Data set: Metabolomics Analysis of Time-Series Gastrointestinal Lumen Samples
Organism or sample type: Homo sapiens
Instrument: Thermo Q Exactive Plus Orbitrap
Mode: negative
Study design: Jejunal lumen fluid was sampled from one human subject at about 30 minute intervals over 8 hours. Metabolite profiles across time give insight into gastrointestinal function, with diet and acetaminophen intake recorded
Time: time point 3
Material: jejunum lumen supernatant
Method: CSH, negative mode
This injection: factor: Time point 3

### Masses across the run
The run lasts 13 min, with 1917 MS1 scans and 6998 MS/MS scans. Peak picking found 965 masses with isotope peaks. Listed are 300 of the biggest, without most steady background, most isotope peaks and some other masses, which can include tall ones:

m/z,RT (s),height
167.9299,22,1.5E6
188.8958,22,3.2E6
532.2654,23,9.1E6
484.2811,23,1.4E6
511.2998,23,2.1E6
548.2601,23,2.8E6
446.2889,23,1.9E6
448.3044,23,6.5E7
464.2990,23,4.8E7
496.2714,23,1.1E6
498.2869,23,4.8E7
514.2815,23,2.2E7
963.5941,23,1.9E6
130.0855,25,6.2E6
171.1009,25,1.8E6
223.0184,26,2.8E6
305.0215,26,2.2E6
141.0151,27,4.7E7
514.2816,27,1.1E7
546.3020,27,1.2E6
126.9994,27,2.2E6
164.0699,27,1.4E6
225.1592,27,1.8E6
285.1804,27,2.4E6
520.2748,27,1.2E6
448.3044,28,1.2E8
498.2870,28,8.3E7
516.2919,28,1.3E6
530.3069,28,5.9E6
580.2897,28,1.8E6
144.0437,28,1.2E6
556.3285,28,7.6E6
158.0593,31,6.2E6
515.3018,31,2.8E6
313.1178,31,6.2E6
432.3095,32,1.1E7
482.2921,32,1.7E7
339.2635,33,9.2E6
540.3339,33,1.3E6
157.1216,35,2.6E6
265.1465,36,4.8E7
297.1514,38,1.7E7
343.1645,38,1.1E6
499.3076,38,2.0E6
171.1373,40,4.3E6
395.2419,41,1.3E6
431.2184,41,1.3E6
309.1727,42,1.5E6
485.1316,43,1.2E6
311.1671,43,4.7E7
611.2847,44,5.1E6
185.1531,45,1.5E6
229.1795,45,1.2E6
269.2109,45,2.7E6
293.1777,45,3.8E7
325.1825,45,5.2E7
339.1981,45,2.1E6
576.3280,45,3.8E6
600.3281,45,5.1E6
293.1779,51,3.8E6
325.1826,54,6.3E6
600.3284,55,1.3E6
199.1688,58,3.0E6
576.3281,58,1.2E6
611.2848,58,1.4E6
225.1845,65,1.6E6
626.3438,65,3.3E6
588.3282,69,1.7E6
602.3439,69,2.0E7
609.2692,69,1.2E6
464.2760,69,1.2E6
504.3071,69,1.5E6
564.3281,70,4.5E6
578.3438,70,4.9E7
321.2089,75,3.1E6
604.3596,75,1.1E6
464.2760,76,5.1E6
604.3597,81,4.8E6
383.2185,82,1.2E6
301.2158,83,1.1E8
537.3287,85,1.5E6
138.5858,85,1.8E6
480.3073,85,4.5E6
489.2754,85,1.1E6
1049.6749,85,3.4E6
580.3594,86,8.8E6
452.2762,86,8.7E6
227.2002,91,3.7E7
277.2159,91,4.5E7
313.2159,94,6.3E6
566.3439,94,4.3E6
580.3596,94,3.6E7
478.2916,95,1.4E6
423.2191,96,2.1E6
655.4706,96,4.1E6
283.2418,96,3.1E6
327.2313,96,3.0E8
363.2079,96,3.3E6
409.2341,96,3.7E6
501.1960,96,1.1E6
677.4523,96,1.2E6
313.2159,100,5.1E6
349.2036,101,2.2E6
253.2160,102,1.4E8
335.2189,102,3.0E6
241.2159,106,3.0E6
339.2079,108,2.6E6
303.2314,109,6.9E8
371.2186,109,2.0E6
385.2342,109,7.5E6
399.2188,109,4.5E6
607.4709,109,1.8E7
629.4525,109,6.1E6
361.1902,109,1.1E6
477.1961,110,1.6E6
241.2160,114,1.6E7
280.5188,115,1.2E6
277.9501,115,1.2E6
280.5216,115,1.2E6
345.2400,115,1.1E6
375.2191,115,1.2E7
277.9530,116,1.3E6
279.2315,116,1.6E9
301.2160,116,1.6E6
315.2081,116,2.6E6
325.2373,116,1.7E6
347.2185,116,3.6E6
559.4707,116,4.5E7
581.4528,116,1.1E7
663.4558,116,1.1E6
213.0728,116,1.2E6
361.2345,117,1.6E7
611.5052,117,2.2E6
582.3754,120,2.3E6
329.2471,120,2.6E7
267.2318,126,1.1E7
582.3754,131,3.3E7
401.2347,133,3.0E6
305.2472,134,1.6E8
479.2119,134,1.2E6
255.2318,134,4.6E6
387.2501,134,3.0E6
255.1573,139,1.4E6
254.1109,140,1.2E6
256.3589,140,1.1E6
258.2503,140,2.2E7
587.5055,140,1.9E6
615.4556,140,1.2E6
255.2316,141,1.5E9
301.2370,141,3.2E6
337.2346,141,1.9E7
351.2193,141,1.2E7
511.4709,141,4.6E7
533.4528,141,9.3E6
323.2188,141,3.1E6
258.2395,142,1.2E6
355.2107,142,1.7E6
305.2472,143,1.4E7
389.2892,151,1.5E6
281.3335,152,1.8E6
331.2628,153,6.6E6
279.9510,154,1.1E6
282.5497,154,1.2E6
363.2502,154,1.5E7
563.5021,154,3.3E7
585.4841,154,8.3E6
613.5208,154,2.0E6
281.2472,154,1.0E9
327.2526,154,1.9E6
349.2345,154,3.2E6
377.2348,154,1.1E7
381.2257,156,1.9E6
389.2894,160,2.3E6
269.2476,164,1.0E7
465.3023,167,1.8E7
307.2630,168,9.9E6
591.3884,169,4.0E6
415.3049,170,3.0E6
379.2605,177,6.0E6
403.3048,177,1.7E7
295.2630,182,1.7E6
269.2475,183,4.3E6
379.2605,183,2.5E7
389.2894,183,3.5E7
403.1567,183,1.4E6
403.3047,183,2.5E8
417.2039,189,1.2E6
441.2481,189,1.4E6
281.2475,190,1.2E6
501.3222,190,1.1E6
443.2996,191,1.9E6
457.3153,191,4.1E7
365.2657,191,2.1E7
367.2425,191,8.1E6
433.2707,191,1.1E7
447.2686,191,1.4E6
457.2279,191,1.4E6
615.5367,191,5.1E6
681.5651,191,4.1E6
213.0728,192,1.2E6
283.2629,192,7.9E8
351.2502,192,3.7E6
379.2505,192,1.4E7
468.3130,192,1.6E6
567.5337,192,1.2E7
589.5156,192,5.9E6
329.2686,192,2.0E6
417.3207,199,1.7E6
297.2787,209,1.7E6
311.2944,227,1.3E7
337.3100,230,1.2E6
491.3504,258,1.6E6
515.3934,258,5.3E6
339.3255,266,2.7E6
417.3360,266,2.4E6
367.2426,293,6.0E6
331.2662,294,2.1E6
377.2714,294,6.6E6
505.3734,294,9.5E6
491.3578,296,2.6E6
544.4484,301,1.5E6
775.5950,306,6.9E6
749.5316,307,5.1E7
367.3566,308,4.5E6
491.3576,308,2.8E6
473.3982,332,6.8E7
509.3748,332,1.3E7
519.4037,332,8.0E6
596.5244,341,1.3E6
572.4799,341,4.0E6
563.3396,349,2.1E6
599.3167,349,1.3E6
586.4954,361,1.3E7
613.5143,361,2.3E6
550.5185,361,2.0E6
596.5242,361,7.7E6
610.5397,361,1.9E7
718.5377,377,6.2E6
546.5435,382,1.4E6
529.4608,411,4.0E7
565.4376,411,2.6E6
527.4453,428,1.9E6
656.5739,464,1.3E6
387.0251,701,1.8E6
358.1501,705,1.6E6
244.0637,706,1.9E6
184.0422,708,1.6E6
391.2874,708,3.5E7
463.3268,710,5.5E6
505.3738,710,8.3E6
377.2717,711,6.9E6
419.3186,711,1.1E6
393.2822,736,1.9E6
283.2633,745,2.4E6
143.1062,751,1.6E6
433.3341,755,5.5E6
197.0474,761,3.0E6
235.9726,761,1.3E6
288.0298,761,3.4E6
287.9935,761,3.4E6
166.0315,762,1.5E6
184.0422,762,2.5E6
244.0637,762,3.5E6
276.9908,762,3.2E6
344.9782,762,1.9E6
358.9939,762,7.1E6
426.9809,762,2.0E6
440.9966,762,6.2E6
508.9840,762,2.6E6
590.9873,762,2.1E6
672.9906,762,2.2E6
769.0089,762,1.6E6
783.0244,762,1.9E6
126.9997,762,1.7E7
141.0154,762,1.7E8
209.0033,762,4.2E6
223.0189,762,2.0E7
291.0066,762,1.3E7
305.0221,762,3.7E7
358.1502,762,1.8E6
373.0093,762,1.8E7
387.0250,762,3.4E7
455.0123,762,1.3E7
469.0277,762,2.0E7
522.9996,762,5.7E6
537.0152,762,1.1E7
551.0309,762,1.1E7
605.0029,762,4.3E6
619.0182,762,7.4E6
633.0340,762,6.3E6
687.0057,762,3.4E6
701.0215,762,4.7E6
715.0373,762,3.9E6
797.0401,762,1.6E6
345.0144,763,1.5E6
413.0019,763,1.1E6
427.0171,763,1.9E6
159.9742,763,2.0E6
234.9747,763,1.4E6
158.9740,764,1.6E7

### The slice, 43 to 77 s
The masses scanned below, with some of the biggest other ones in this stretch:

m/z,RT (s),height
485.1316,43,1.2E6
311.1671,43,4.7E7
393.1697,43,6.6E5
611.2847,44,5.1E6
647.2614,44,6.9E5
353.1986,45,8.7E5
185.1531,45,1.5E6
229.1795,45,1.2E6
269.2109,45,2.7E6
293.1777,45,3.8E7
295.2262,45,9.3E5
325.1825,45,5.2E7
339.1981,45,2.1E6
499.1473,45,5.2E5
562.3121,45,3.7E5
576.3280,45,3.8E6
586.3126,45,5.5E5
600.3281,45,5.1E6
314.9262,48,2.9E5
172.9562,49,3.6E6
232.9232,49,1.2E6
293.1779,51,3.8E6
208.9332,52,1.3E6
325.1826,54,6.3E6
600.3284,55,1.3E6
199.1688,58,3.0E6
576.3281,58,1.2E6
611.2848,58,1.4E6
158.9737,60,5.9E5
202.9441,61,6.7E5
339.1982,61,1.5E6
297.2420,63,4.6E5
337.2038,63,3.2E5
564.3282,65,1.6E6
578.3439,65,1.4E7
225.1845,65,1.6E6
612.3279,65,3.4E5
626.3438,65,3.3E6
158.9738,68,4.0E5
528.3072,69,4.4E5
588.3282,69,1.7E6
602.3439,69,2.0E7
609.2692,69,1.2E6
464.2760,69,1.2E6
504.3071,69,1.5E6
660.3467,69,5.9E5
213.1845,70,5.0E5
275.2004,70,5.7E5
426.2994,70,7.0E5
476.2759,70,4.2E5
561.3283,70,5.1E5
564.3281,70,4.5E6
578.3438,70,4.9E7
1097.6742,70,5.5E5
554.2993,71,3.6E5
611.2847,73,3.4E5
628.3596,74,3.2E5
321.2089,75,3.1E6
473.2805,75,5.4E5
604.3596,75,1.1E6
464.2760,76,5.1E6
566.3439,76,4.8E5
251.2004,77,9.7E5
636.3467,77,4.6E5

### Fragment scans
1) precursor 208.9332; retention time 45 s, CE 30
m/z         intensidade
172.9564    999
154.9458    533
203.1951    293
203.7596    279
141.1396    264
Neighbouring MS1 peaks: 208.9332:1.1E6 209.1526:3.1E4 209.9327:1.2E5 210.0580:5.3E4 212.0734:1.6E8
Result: Ion C7H4Cl3O-, likely [M-H]- of C7H5Cl3O; structure open. This scan alone may not settle the call.
Peaks:
  172.9564 C7H3Cl2O- (HCl lost)

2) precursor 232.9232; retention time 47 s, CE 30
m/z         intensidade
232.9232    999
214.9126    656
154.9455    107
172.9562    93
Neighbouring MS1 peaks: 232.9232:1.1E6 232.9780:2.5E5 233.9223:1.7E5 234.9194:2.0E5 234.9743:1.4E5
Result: Reads as inorganic or metal-containing ion.

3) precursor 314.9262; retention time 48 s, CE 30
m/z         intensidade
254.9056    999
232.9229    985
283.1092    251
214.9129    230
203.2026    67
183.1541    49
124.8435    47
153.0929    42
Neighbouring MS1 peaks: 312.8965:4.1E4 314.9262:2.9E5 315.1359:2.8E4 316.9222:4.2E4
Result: Reads as inorganic or metal-containing ion.

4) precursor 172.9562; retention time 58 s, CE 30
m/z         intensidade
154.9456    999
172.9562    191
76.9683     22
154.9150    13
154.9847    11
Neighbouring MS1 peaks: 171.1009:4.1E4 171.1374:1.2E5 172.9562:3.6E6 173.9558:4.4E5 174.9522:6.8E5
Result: Ion formula C7H3Cl2O-; adduct and structure open. Possibly formed in the source.

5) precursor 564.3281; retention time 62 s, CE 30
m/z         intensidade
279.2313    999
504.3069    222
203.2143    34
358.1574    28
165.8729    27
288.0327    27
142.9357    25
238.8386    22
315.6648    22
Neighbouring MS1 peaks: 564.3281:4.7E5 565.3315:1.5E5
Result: LPC 18:2, C26H50NO7P, [M+HCOO]-; lysophosphatidylcholine by its class-specific fragments.
Peaks:
  279.2313 C18H31O2-
  504.3069 C25H47NO7P- (C2H4O2 lost)

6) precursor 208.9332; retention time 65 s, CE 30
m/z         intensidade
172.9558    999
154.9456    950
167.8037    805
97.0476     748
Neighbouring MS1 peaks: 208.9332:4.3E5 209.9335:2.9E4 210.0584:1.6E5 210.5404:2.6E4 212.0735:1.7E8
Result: Reads as inorganic or metal-containing ion.

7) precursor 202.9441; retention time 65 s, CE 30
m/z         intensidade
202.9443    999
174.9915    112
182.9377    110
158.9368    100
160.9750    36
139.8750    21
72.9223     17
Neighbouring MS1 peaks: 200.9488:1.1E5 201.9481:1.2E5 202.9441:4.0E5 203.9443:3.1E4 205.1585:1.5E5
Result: Reads as inorganic or metal-containing ion.

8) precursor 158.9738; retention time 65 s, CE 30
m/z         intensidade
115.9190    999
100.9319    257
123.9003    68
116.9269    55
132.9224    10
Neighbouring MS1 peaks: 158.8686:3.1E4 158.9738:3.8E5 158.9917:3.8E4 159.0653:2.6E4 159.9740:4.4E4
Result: Reads as inorganic or metal-containing ion.

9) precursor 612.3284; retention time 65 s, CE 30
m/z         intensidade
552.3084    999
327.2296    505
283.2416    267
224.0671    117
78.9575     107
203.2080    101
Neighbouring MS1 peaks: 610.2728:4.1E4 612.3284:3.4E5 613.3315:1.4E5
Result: Level 3: LPC 22:6 | C30H50NO7P | [M+HCOO]-.
Peaks:
  224.0671 C7H15NO5P-
  283.2416 C21H31-
  327.2296 C15H36O5P-
  552.3084 C29H47NO7P- (C2H4O2 lost)

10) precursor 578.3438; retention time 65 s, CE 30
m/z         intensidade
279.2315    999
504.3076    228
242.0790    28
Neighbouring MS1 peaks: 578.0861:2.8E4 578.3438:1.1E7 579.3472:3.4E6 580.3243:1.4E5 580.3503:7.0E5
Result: Comes out with scan 5, and the two masses fit one molecule, C26H50NO7P, as [M+HCOO]- there and [M+CH3COO]- here. A weak lead: LPC 18:2, C26H50NO7P, [M+CH3COO]-.
Peaks:
  279.2315 C18H31O2-
  504.3076 C25H47NO7P- (C3H6O2 lost)

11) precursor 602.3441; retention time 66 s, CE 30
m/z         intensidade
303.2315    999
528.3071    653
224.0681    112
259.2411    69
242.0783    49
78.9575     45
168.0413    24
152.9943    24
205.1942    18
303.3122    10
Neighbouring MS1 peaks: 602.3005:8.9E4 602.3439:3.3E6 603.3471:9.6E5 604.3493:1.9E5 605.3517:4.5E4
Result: Likely the lipid LPC 20:4 (C28H50NO7P, [M+CH3COO]-).
Peaks:
  224.0681 C7H15NO5P-
  242.0783 C7H17NO6P-
  259.2411 C19H31-
  303.2315 C20H31O2-
  528.3071 C27H47NO7P- (C3H6O2 lost)

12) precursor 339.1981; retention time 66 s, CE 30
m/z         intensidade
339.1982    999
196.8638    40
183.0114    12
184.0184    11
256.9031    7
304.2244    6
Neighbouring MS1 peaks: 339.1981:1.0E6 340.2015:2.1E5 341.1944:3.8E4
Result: Tentative composition C19H31O3S-. This scan alone may not settle the call.

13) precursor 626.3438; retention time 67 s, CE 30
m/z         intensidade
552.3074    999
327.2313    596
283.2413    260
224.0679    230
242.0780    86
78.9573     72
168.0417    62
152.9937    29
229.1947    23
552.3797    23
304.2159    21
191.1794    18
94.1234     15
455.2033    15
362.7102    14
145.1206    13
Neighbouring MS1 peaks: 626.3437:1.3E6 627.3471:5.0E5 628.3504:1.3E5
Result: Elutes with scan 9, and the two masses fit one molecule, C30H50NO7P, as [M+HCOO]- there and [M+CH3COO]- here. A weak lead: LPC 22:6, C30H50NO7P, [M+CH3COO]-.
Peaks:
  168.0417 C4H11NO4P-
  224.0679 C7H15NO5P-
  242.0780 C7H17NO6P-
  283.2413 C21H31-
  327.2313 C22H31O2-
  552.3074 C29H47NO7P- (C3H6O2 lost)

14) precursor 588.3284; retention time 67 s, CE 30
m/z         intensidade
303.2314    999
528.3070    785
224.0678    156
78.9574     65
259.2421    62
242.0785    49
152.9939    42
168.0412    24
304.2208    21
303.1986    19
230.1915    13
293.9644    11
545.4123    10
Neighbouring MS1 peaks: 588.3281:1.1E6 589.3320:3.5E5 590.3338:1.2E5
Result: Appears at about the same time as scan 11, and the two masses fit one molecule, C28H50NO7P, as [M+CH3COO]- there and [M+HCOO]- here. Lipid: LPC 20:4 (C28H50NO7P, [M+HCOO]-). Double-bond position and branching are not determined.
Peaks:
  224.0678 C7H15NO5P-
  242.0785 C7H17NO6P-
  259.2421 C19H31-
  303.2314 C20H31O2-
  528.3070 C27H47NO7P- (C2H4O2 lost)

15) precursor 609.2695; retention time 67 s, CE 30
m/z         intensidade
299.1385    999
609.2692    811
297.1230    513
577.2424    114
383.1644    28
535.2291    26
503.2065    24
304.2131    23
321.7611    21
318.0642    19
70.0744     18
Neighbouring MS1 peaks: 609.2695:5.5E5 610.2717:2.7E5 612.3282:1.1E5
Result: Tentative composition C35H37N4O6-.
Peaks:
  297.1230 C17H17N2O3-
  299.1385 C17H19N2O3-
  577.2424 C34H33N4O5- (CH4O lost)
  609.2692 precursor

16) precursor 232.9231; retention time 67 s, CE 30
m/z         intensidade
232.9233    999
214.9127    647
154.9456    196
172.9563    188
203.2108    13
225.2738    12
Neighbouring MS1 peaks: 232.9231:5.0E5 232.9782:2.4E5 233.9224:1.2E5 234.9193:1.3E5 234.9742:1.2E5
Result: Reads as inorganic or metal-containing ion.

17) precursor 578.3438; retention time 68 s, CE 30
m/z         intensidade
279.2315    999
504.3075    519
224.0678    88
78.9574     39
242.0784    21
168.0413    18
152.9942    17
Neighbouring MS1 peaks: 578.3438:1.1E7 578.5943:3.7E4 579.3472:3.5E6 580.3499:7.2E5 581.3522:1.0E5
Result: Likely the lipid LPC 18:2 (C26H50NO7P, [M+CH3COO]-).
Peaks:
  224.0678 C7H15NO5P-
  279.2315 C18H31O2-
  504.3075 C25H47NO7P- (C3H6O2 lost)

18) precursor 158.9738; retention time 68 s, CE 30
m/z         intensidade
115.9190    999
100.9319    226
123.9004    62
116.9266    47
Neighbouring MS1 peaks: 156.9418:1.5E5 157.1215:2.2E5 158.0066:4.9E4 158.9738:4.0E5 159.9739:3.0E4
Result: Reads as inorganic or metal-containing ion.

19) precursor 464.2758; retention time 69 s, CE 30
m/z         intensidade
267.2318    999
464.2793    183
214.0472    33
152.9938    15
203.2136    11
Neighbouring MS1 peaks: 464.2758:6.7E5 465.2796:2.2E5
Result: Likely the lipid LPE 17:1 (C22H44NO7P, [M-H]-).
Peaks:
  267.2318 C17H31O2-
  464.2793 precursor

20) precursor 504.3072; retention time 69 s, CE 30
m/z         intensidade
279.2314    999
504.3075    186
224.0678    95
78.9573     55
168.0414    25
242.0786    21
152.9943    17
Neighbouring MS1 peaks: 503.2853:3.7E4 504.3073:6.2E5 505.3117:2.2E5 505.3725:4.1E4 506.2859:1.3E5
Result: Elutes with scan 17, whose fragments include this mass, so it may be a piece formed before the scan. Without that clue: Ion C25H47NO7P-, likely [M-H]- of C25H48NO7P; structure open. Class: Glycerophospholipids.
Candidates for C25H48NO7P [M-H]-, with the chance of each:
  0.13 CCCCCC=CCC=CCCCCCCCC(=O)OCC(O)COP(=O)(O)OCCN(C)C (in silico)
  0.13 CCCCCC=CCC=CCCCCCCCC(=O)OC(CO)COP(=O)(O)OCCN(C)C
  0.74 not listed
Peaks:
  224.0678 C7H15NO5P-
  279.2314 C18H31O2-
  504.3075 precursor

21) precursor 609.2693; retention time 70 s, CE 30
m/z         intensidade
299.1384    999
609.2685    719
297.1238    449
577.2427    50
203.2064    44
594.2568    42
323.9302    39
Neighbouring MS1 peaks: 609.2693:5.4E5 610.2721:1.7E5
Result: Tentative composition C35H37N4O6-.
Peaks:
  297.1238 C17H17N2O3-
  299.1384 C17H19N2O3-
  577.2427 C34H33N4O5- (CH4O lost)
  609.2685 precursor

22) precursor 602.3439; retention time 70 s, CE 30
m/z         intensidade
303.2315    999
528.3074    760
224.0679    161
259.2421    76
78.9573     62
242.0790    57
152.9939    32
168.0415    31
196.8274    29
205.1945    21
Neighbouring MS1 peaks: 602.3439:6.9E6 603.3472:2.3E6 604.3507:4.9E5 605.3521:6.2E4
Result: Tentative composition C30H53NO9P-. Class: Glycerophospholipids.
Peaks:
  224.0679 C7H15NO5P-
  242.0790 C7H17NO6P-
  259.2421 C19H31-
  303.2315 C20H31O2-
  528.3074 C27H47NO7P- (C3H6O2 lost)

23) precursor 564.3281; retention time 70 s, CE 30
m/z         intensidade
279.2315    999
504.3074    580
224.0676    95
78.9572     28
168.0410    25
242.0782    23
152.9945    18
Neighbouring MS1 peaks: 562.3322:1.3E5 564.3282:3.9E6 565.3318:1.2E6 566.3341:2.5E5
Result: Appears at about the same time as scan 17, and the two masses fit one molecule, C26H50NO7P, as [M+CH3COO]- there and [M+HCOO]- here. LPC 18:2, C26H50NO7P, [M+HCOO]-; lysophosphatidylcholine by its class-specific fragments. The chain is known only by its carbons and double bonds.
Peaks:
  224.0676 C7H15NO5P-
  279.2315 C18H31O2-
  504.3074 C25H47NO7P- (C2H4O2 lost)

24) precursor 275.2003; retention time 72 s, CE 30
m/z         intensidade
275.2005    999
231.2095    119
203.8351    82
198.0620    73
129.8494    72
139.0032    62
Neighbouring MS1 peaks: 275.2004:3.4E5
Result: Ion C18H27O2-, likely [M-H]- of C18H28O2; structure open.

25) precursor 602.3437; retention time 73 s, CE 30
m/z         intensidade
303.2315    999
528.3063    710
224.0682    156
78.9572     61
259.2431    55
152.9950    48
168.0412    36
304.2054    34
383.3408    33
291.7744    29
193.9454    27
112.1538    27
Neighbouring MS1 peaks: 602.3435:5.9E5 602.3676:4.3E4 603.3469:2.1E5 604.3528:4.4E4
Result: Likely the lipid LPC 20:4 (C28H50NO7P, [M+CH3COO]-).
Peaks:
  152.9950 C3H6O5P-
  224.0682 C7H15NO5P-
  303.2315 C20H31O2-
  528.3063 C27H47NO7P- (C3H6O2 lost)

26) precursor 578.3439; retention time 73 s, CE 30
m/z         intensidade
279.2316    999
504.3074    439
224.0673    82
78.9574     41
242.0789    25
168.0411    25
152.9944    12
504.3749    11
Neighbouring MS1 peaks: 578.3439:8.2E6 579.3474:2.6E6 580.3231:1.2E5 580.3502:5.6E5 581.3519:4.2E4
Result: Tentative composition C28H53NO9P-. Class: Glycerophospholipids.
Peaks:
  224.0673 C7H15NO5P-
  279.2316 C18H31O2-
  504.3074 C25H47NO7P- (C3H6O2 lost)

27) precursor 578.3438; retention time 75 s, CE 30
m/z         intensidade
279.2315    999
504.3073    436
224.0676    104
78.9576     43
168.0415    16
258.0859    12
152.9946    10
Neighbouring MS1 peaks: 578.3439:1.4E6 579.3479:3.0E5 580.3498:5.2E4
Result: Likely the lipid LPC 18:2 (C26H50NO7P, [M+CH3COO]-).
Peaks:
  224.0676 C7H15NO5P-
  279.2315 C18H31O2-
  504.3073 C25H47NO7P- (C3H6O2 lost)

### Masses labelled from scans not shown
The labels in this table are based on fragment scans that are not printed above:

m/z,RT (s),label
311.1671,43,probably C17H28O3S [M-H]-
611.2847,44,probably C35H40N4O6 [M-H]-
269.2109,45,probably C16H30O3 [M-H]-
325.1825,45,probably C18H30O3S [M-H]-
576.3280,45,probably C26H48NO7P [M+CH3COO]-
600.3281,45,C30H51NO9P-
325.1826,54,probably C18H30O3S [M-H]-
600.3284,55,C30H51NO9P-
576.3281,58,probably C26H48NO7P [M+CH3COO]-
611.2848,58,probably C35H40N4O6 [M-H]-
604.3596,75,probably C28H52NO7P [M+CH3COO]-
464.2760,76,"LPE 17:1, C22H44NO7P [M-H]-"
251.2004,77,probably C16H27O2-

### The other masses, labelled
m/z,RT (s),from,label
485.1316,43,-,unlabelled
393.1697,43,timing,probably [M-H+CH3COONa]- of the molecule that gives 311.1671 (C17H28O3S)
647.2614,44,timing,probably [M+Cl]- of the molecule that gives 611.2847 (C35H40N4O6)
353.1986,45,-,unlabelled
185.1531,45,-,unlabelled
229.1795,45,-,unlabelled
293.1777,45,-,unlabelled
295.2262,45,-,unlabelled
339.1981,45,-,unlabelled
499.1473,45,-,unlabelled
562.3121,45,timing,probably [M+HCOO]- of the molecule that gives 576.3280 (C26H48NO7P)
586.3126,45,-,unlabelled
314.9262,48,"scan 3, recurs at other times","probably an inorganic or metal-containing ion (perhaps background, or a peak's tail)"
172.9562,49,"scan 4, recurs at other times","probably C7H3Cl2O- (perhaps background, or a peak's tail)"
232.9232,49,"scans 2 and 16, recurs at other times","probably an inorganic or metal-containing ion (perhaps background, or a peak's tail)"
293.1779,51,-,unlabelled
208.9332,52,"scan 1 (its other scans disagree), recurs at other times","probably C7H5Cl3O [M-H]- (perhaps background, or a peak's tail)"
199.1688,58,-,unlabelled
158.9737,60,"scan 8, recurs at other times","probably an inorganic or metal-containing ion (perhaps background, or a peak's tail)"
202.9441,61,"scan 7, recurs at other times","probably an inorganic or metal-containing ion (perhaps background, or a peak's tail)"
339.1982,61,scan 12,tentatively C19H31O3S-
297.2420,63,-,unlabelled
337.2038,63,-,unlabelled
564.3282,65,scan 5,"LPC 18:2, C26H50NO7P [M+HCOO]-"
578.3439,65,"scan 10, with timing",probably [M+CH3COO]- of the molecule that gives 564.3282 (LPC 18:2)
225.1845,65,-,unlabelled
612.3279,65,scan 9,"LPC 22:6, C30H50NO7P [M+HCOO]-"
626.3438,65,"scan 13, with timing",probably [M+CH3COO]- of the molecule that gives 612.3279 (LPC 22:6)
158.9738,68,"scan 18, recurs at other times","probably an inorganic or metal-containing ion (perhaps background, or a peak's tail)"
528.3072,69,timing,probably an in-source fragment of the molecule that gives 602.3439 (likely LPC 20:4)
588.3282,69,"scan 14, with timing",probably [M+HCOO]- of the molecule that gives 602.3439 (likely LPC 20:4)
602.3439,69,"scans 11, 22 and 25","likely LPC 20:4, C28H50NO7P [M+CH3COO]-"
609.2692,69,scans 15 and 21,tentatively C35H37N4O6-
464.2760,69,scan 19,"likely LPE 17:1, C22H44NO7P [M-H]-, often an added standard"
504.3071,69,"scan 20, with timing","C25H47NO7P-, probably an in-source fragment of the molecule that gives 578.3438 (likely LPC 18:2)"
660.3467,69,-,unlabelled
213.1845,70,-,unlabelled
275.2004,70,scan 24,probably C18H28O2 [M-H]-
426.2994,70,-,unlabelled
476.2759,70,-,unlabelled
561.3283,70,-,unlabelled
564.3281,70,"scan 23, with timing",probably [M+HCOO]- of the molecule that gives 578.3438 (likely LPC 18:2)
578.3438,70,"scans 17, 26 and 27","likely LPC 18:2, C26H50NO7P [M+CH3COO]-"
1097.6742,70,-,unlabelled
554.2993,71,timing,probably [M+Cl]- of the molecule that gives 578.3438 (likely LPC 18:2)
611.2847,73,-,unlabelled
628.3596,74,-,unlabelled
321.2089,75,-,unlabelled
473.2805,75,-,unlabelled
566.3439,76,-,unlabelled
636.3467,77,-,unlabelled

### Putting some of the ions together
- At 43 s, 2 masses probably come from one molecule, C17H28O3S: 311.1671 [M-H]- and 393.1697 [M-H+CH3COONa]-.
- At 44 s, 2 masses probably come from one molecule, C35H40N4O6: 611.2847 [M-H]- and 647.2614 [M+Cl]-.
- At 45 s, 2 masses probably come from one molecule, C26H48NO7P: 576.3280 [M+CH3COO]- and 562.3121 [M+HCOO]-.
- At 65 s, 2 masses probably come from one molecule, LPC 18:2 (C26H50NO7P): 564.3282 [M+HCOO]- and 578.3439 [M+CH3COO]-.
- At 65 s, 2 masses probably come from one molecule, LPC 22:6 (C30H50NO7P): 612.3279 [M+HCOO]- and 626.3438 [M+CH3COO]-.
- At 69 s, 3 masses probably come from one molecule, likely LPC 20:4 (C28H50NO7P): 602.3439 [M+CH3COO]-, 588.3282 [M+HCOO]- and 528.3072 fragment.
- At 70 s, 4 masses probably come from one molecule, likely LPC 18:2 (C26H50NO7P): 578.3438 [M+CH3COO]-, 564.3281 [M+HCOO]-, 554.2993 [M+Cl]- and 504.3071 fragment.